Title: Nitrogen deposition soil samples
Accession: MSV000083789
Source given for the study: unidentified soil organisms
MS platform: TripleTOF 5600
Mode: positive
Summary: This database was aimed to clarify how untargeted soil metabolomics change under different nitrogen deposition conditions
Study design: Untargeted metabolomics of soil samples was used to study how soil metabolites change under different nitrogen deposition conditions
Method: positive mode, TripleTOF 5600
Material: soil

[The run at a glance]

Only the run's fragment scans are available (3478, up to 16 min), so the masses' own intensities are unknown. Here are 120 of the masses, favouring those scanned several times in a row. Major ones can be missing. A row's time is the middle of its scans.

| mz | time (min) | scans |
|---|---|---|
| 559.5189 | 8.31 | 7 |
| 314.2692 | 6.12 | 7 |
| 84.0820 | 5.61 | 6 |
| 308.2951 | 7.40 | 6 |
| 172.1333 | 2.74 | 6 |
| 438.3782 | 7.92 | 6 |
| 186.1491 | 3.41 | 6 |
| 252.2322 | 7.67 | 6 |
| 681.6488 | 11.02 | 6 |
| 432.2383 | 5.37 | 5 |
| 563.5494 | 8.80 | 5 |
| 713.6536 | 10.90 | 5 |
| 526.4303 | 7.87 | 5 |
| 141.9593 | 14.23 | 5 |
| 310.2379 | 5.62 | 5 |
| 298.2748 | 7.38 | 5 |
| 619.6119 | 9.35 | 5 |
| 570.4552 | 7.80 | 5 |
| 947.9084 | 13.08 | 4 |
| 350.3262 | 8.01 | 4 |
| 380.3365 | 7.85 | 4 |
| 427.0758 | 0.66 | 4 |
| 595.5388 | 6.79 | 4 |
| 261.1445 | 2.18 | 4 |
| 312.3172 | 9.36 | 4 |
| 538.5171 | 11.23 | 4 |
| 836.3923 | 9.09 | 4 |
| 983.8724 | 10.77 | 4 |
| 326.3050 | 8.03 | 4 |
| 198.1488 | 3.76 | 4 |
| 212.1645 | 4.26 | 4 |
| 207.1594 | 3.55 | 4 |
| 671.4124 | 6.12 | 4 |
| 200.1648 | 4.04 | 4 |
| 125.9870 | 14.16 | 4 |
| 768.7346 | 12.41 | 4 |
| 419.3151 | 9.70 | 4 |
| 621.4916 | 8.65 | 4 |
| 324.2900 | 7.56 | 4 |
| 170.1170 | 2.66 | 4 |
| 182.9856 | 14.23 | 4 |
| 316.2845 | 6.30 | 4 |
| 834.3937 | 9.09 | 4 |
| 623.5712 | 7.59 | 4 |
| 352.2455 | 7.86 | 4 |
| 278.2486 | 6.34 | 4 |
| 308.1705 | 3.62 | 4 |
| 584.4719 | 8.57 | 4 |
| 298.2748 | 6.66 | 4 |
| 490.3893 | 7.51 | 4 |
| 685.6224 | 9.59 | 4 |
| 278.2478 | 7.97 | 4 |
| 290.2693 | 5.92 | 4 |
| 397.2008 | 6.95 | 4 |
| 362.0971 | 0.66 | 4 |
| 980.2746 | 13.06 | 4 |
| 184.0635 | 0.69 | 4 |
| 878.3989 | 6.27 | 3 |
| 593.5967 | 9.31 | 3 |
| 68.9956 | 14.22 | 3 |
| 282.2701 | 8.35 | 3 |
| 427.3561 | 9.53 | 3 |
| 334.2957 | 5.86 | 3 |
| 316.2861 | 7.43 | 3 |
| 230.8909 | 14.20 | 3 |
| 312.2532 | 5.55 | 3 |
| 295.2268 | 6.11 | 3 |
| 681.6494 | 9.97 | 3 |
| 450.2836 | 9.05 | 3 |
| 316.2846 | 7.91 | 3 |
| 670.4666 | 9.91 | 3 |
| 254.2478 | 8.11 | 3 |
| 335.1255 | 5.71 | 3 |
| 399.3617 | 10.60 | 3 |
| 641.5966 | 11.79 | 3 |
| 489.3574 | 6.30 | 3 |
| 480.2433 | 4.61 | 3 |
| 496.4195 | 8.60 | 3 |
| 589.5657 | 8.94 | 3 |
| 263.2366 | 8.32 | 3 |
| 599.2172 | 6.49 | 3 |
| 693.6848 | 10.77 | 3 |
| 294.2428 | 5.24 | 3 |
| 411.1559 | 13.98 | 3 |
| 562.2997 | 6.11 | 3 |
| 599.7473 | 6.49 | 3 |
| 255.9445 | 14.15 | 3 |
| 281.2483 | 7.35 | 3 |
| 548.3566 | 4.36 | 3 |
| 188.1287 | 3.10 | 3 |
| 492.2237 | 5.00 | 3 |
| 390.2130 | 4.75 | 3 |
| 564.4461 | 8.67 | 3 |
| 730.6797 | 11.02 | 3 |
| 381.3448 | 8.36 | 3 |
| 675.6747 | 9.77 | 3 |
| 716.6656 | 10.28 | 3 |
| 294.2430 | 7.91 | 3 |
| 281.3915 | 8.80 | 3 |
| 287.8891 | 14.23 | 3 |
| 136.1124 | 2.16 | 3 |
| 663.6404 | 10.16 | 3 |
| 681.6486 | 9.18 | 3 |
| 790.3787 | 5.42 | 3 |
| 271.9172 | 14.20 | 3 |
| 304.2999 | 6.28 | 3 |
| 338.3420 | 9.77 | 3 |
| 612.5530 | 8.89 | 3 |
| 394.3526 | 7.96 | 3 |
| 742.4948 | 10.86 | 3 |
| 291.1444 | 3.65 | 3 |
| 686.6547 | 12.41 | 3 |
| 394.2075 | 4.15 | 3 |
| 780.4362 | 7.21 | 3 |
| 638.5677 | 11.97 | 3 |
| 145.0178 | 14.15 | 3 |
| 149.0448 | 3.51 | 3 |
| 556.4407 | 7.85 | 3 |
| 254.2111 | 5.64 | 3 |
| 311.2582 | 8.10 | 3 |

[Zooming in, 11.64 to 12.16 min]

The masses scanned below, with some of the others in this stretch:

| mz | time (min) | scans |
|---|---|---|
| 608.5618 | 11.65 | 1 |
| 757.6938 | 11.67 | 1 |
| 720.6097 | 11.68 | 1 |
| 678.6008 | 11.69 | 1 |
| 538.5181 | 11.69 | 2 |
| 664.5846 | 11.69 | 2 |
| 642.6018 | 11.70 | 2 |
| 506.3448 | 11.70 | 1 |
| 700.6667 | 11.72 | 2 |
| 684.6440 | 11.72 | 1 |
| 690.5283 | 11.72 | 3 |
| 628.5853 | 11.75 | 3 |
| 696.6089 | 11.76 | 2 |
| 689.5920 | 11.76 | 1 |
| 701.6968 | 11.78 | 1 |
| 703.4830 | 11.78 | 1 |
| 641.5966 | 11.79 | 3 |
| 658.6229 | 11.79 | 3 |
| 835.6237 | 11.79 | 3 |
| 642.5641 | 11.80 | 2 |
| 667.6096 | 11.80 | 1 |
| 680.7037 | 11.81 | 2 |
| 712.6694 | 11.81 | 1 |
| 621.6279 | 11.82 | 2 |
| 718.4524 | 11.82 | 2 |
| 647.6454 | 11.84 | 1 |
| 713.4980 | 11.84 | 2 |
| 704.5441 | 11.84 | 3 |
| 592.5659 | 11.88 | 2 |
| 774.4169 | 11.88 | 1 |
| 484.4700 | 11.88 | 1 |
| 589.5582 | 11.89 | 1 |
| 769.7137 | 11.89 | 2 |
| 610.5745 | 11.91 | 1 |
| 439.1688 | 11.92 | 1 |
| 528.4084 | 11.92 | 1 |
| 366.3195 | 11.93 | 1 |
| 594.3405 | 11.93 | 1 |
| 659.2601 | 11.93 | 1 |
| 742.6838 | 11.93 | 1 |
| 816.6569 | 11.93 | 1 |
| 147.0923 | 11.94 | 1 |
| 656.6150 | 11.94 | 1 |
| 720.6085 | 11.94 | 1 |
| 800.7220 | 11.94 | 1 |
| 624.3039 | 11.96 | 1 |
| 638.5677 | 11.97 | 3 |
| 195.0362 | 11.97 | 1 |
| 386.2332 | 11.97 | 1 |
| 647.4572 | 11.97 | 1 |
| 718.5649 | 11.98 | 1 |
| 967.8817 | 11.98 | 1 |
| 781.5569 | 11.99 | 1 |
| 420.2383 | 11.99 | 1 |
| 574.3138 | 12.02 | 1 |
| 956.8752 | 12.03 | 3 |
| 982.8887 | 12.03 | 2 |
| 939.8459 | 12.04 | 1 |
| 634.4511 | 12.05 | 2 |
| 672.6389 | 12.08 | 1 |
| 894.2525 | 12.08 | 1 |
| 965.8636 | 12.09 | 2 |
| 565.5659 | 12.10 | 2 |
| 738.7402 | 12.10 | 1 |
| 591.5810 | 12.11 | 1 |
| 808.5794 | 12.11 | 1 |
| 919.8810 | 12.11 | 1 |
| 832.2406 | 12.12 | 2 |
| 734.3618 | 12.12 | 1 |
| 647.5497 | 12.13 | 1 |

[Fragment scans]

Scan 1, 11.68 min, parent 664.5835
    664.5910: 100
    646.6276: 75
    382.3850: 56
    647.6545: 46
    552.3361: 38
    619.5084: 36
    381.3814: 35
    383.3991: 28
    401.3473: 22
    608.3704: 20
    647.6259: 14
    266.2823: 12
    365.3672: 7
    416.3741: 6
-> The ion is C39H79NNaO5+. Another ion of the same compound would help confirm this.

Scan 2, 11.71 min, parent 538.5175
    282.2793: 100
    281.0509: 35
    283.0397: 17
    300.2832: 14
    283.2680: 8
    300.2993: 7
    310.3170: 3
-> The ion is C34H68NO3+. This scan alone may not settle the call. Confidence 0.97.
Peaks:
  m/z 282.2793 C18H36NO+

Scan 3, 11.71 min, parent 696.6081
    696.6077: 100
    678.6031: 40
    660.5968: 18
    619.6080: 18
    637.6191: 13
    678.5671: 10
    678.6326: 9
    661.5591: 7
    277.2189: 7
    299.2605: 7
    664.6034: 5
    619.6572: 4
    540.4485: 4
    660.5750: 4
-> Ion formula probably C42H82NO6+. This scan alone may not settle the call. Confidence 0.81.
Peaks:
  m/z 696.6077 C42H82NO6+ precursor
  m/z 678.6031 C42H80NO5+ (H2O lost)
  m/z 660.5968 C42H78NO4+ (2 H2O lost)
  m/z 637.6191 C41H81O4+ (CHNO2 lost)
  m/z 619.6080 C41H79O3+ (CH3NO3 lost)
  m/z 277.2189 C18H29O2+

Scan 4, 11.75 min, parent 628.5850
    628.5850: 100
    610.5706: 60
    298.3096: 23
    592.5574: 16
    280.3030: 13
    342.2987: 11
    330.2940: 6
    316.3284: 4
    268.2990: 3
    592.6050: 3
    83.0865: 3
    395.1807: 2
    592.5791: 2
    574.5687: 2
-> The ion is C38H78NO5+.

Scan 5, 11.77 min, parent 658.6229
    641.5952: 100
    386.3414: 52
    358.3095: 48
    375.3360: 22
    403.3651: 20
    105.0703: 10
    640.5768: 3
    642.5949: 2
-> Ion formula probably C42H80N3O2+. Confidence 0.65.
Peaks:
  m/z 641.5952 C42H77N2O2+ (NH3 lost)
  m/z 403.3651 C26H47N2O+
  m/z 386.3414 C26H44NO+
  m/z 375.3360 C24H43N2O+
  m/z 358.3095 C24H40NO+
  m/z 105.0703 C8H9+
Possible structures for C42H76N2O2 [M+NH4]+ (probability):
  CCCCCCCCCCCCCCCCCC(=O)NCc1cccc(CNC(=O)CCCCCCCCCCCCCCC)c1 (in silico) 0.20
  other 0.80

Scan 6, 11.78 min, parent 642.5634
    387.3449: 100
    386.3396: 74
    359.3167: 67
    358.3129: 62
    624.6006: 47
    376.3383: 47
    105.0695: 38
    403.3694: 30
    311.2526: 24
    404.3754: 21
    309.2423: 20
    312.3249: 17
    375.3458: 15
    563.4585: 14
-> Ion formula probably C38H76NO6+. This scan alone may not settle the call. Confidence 0.72.
Peaks:
  m/z 404.3754 C23H50NO4+
  m/z 387.3449 C23H47O4+
  m/z 375.3458 C22H47O4+
  m/z 359.3167 C21H43O4+
  m/z 312.3249 C20H42NO+
  m/z 309.2423 C19H33O3+
  m/z 105.0695 C8H9+

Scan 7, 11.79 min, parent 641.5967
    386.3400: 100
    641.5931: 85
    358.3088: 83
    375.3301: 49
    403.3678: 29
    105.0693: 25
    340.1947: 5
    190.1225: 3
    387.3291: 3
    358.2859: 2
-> Likely formula C42H76N2O2 ([M+H]+, ion C42H77N2O2+). Confidence 0.88.
Peaks:
  m/z 641.5931 C42H77N2O2+ precursor
  m/z 403.3678 C26H47N2O+
  m/z 386.3400 C26H44NO+
  m/z 358.3088 C24H40NO+
  m/z 105.0693 C8H9+
Possible structures for C42H76N2O2 [M+H]+ (probability):
  CCCCCCCCCCCCCCCCCC(=O)NCc1cccc(CNC(=O)CCCCCCCCCCCCCCC)c1 (in silico) 0.21
  other 0.79

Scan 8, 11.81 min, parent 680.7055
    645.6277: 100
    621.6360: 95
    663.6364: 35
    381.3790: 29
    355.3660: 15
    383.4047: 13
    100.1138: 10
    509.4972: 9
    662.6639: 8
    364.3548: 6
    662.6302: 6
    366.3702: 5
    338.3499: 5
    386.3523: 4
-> Losses from the precursor: C3H9N to 621.6360. Fragments with one fitting formula: 100.1138 C6H14N+.

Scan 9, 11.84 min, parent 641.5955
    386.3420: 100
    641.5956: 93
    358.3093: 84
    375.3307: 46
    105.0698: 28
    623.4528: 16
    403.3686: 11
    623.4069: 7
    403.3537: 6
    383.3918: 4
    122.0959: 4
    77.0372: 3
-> Likely formula C42H76N2O2 ([M+H]+, ion C42H77N2O2+). Confidence 0.88.
Peaks:
  m/z 641.5956 C42H77N2O2+ precursor
  m/z 403.3686 C26H47N2O+
  m/z 403.3537 C27H47O2+
  m/z 386.3420 C26H44NO+
  m/z 383.3918 C25H51O2+
  m/z 358.3093 C24H40NO+
  m/z 105.0698 C8H9+
Possible structures for C42H76N2O2 [M+H]+ (probability):
  CCCCCCCCCCCCCCCCCC(=O)NCc1cccc(CNC(=O)CCCCCCCCCCCCCCC)c1 (in silico) 0.21
  other 0.79

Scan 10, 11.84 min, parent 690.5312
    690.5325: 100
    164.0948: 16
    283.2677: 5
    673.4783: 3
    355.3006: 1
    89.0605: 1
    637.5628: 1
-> Ion formula probably C41H72NO7+. This scan alone may not settle the call.

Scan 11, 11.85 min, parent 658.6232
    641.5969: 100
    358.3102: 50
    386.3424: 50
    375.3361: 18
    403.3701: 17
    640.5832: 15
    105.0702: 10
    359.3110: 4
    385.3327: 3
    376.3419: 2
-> Comes out with scan 7, and together they fit one molecule, C42H76N2O2, as [M+H]+ there and [M+NH4]+ here. That would make the ion C42H80N3O2+.
Peaks:
  m/z 641.5969 C42H77N2O2+ (NH3 lost)
  m/z 403.3701 C26H47N2O+
  m/z 386.3424 C26H44NO+
  m/z 375.3361 C24H43N2O+
  m/z 358.3102 C24H40NO+
  m/z 105.0702 C8H9+
Possible structures for C42H76N2O2 [M+NH4]+ (probability):
  CCCCCCCCCCCCCCCCCC(=O)NCc1cccc(CNC(=O)CCCCCCCCCCCCCCC)c1 (in silico) 0.20
  other 0.80

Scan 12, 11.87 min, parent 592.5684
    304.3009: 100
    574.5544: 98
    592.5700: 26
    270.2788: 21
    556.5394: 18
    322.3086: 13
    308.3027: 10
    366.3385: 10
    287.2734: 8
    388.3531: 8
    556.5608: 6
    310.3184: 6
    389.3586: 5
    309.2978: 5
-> Likely the lipid Cer 38:2;O2 (C38H73NO3, [M+H]+). Confidence 0.76.
Peaks:
  m/z 592.5700 C38H74NO3+ precursor
  m/z 574.5544 C38H72NO2+ (H2O lost)
  m/z 366.3385 C23H44NO2+
  m/z 322.3086 C21H40NO+
  m/z 304.3009 C21H38N+
  m/z 287.2734 C21H35+
  m/z 270.2788 C17H36NO+

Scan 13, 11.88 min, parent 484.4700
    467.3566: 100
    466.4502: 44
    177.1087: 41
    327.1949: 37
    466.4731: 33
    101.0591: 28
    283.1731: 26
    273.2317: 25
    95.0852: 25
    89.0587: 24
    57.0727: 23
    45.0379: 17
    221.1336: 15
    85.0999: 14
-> Fragments with one fitting formula: 89.0587 C4H9O2+, 85.0999 C6H13+. Possible markers: 89.0587 (polyethylene glycol unit).

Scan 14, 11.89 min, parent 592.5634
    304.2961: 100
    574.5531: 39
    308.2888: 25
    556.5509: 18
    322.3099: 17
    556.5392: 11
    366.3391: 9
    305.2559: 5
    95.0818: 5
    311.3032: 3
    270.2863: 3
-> Ion formula probably C38H74NO3+. This scan alone may not settle the call.

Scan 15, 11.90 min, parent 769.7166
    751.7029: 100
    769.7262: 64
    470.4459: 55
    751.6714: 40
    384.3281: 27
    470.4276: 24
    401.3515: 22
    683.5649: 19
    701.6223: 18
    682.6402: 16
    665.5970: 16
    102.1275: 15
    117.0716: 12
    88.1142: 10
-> Losses from the precursor: H2O to 751.7029. Fragments with one fitting formula: 102.1275 C6H16N+.

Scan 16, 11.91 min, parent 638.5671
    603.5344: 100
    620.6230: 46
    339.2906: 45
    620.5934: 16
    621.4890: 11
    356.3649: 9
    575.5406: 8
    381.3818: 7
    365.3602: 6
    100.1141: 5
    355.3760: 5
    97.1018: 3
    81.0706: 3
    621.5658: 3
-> Likely formula C39H72O5 ([M+NH4]+, ion C39H76NO5+). Confidence 0.93. Class: Glycerolipids. This scan alone may not settle the call.
Peaks:
  m/z 603.5344 C39H71O4+ (H2O + NH3 lost)
  m/z 575.5406 C38H71O3+ (CH5NO2 lost)
  m/z 339.2906 C21H39O3+

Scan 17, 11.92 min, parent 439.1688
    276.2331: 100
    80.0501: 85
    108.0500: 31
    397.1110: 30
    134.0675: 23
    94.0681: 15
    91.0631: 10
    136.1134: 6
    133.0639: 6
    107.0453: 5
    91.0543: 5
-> Fragments with one fitting formula: 136.1134 C9H14N+, 80.0501 C5H6N+.

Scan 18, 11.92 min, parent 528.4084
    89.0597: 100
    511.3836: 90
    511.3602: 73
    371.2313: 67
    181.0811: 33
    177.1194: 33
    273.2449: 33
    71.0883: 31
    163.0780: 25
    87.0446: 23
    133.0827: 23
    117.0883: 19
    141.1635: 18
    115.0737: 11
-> Ion formula probably C26H58NO9+. Confidence 0.64.
Peaks:
  m/z 511.3836 C26H55O9+ (NH3 lost)
  m/z 371.2313 C16H35O9+
  m/z 141.1635 C10H21+
  m/z 89.0597 C4H9O2+
  m/z 87.0446 C4H7O2+

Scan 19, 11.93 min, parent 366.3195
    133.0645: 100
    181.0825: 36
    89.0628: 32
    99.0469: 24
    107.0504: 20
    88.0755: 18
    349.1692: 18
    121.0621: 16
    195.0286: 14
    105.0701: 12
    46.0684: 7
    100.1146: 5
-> Fragments with one fitting formula: 105.0701 C8H9+, 88.0755 C4H10NO+.

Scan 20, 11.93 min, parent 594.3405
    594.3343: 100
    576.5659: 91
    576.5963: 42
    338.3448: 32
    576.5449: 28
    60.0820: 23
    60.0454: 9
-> Fragments with one fitting formula: 60.0820 C3H10N+, 60.0454 C2H6NO+.

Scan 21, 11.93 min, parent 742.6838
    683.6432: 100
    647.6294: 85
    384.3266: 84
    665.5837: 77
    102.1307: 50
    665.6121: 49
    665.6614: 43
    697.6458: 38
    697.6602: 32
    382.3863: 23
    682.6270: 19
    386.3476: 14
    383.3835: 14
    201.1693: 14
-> Losses from the precursor: CH3NO to 697.6602.

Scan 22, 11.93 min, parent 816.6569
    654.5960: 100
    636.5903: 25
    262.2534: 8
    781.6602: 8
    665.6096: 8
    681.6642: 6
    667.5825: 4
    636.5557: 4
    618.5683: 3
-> A weak lead: HexCer 40:1;O4, C46H89NO10, [M+H]+. Confidence 0.62.
Peaks:
  m/z 665.6096 C42H81O5+
  m/z 636.5903 C40H78NO4+
  m/z 262.2534 C18H32N+

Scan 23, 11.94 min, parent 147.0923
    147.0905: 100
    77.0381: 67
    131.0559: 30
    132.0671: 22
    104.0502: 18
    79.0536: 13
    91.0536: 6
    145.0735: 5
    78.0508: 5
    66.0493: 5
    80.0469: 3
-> Likely formula C9H10N2 ([M+H]+, ion C9H11N2+). Confidence 0.97.
Peaks:
  m/z 147.0905 C9H11N2+ precursor
  m/z 104.0502 C7H6N+ (C2H5N lost)
  m/z 91.0536 C7H7+ (C2H4N2 lost)
  m/z 79.0536 C6H7+ (C3H4N2 lost)
  m/z 77.0381 C6H5+ (C3H6N2 lost)

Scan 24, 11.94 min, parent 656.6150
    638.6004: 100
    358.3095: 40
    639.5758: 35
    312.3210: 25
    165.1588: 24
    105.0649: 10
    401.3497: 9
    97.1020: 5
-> Ion formula probably C40H82NO5+. This scan alone may not settle the call.

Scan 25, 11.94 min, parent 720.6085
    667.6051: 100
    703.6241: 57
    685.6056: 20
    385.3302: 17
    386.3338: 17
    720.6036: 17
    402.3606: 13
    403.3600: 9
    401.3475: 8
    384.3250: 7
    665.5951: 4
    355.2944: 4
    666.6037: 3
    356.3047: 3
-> Ion formula probably C42H83NNaO6+. Another ion of the same compound would help confirm this. Confidence 0.67.
Peaks:
  m/z 720.6036 C42H83NNaO6+ precursor
  m/z 402.3606 C23H48NO4+
  m/z 385.3302 C23H45O4+

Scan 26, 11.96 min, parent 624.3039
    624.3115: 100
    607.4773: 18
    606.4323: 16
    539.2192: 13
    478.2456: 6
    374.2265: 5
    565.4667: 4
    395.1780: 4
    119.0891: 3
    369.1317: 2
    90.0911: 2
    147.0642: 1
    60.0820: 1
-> Losses from the precursor: C6H10O4 to 478.2456. Fragments with one fitting formula: 90.0911 C4H12NO+.

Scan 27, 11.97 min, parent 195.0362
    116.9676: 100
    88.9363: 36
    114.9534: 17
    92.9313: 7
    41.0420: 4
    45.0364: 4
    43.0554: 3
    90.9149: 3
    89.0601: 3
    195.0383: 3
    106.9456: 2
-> Reads as inorganic or metal-containing ion. Confidence 0.80.

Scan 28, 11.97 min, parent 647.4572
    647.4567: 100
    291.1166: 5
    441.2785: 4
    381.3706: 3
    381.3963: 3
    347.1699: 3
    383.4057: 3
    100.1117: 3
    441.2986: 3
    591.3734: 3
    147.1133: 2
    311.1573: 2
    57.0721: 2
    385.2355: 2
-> Fragments with one fitting formula: 100.1117 C6H14N+.

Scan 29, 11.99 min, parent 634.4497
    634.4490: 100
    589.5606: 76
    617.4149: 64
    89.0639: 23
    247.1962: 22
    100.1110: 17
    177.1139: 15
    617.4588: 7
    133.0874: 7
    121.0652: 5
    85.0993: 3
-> Ion formula probably C33H64NO10+. This scan alone may not settle the call.

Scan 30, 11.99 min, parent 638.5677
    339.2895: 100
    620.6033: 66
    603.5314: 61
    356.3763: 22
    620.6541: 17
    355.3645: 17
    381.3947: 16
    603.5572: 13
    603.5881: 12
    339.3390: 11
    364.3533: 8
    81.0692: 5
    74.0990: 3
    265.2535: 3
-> Likely formula C39H72O5 ([M+NH4]+, ion C39H76NO5+). Confidence 0.89. Class: Glycerolipids. This scan alone may not settle the call.
Peaks:
  m/z 603.5314 C39H71O4+ (H2O + NH3 lost)
  m/z 339.2895 C21H39O3+
  m/z 81.0692 C6H9+

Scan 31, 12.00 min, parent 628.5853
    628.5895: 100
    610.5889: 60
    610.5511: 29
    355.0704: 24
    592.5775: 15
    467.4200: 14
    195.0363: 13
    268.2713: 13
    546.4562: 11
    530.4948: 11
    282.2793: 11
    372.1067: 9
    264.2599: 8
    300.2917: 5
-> The ion is C38H78NO5+. This scan alone may not settle the call.

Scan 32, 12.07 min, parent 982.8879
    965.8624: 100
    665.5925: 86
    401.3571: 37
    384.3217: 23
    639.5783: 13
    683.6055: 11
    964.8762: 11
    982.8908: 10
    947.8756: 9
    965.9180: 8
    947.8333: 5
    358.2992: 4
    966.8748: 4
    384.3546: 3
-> Losses from the precursor: NH3 to 965.8624, H2O to 964.8762.

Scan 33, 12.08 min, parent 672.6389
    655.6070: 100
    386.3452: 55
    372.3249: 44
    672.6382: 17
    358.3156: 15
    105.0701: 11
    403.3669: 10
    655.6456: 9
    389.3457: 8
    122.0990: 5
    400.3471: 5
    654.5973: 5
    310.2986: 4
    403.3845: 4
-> Tentative formulas, best first: C43H82N3O2+ 0.43. Fragments with one fitting formula: 105.0701 C8H9+.

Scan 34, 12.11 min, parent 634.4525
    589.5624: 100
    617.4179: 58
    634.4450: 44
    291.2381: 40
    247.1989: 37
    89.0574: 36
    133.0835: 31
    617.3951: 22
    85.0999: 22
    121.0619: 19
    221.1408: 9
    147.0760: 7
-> The ion is C33H64NO10+.

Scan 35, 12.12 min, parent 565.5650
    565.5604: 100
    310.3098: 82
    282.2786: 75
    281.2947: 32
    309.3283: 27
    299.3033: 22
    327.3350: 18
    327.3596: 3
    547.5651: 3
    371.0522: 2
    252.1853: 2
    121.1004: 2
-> Tentative formulas, best first: C36H73N2O2+ 0.38.

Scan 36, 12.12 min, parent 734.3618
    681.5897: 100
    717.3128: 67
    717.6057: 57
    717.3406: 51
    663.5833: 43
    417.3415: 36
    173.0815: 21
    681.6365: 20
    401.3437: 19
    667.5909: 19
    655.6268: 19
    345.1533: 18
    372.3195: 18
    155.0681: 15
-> Losses from the precursor: NH3 to 717.3406.

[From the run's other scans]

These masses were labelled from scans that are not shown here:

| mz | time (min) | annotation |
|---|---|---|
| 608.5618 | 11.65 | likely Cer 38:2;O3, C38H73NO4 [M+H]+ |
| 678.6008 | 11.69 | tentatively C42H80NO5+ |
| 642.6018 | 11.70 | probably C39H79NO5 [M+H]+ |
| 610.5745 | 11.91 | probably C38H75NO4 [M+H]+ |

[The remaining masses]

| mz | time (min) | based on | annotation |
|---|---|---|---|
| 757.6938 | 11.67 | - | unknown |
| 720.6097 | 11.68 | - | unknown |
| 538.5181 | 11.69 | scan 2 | probably C34H68NO3+ |
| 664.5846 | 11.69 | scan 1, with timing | probably [M+Na]+ of the molecule that gives 642.6018 (C39H79NO5) |
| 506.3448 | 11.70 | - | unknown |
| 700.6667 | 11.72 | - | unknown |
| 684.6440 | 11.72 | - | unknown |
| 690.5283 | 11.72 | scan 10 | tentatively C41H72NO7+ |
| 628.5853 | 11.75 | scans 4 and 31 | probably C38H78NO5+ |
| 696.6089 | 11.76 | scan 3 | tentatively C42H82NO6+ |
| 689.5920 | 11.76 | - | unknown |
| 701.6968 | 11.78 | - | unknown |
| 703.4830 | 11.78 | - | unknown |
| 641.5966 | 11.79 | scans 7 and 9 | probably C42H76N2O2 [M+H]+ |
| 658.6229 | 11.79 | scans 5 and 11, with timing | probably [M+NH4]+ of the molecule that gives 641.5966 (C42H76N2O2) |
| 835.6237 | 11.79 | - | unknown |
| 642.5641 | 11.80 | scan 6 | tentatively C38H76NO6+ |
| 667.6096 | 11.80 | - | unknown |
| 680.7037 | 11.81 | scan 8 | unknown |
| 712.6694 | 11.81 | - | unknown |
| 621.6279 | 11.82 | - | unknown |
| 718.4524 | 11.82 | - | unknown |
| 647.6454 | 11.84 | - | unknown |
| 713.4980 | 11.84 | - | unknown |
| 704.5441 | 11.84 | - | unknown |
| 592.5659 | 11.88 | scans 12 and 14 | likely Cer 38:2;O2, C38H73NO3 [M+H]+ |
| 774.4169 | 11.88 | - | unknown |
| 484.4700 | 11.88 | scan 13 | unknown |
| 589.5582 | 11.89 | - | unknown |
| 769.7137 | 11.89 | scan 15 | unknown |
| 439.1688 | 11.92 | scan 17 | unknown |
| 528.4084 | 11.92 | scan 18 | tentatively C26H58NO9+ |
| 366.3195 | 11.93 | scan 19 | unknown |
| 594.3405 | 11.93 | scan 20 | unknown |
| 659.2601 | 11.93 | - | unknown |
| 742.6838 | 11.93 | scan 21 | unknown |
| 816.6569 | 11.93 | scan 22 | tentatively HexCer 40:1;O4, C46H89NO10 [M+H]+ |
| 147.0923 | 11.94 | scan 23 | probably C9H10N2 [M+H]+ |
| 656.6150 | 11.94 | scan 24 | tentatively C40H82NO5+ |
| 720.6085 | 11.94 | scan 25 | tentatively C42H83NNaO6+ |
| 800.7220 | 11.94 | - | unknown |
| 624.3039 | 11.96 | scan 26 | unknown |
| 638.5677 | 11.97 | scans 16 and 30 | probably C39H72O5 [M+NH4]+ |
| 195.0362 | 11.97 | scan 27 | probably an inorganic or metal-containing ion |
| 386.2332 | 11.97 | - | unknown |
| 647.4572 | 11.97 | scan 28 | unknown |
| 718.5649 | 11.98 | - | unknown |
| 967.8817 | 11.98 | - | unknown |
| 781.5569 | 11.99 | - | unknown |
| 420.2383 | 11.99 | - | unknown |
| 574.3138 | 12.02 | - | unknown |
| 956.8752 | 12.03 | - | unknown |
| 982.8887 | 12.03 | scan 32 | unknown |
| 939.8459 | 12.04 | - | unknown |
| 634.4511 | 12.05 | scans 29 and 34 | tentatively C33H64NO10+ |
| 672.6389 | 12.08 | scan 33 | unknown |
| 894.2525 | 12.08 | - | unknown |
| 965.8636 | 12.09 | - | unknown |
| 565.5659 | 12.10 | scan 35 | unknown |
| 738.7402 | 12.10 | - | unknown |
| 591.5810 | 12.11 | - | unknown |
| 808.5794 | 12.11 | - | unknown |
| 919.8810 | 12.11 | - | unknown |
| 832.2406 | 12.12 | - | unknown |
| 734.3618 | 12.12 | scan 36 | unknown |
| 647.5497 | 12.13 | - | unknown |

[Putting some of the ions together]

- At 11.70 min, 2 masses probably come from one molecule, C39H79NO5: 642.6018 [M+H]+ and 664.5846 [M+Na]+.
- At 11.79 min, 2 masses probably come from one molecule, C42H76N2O2: 641.5966 [M+H]+ and 658.6229 [M+NH4]+.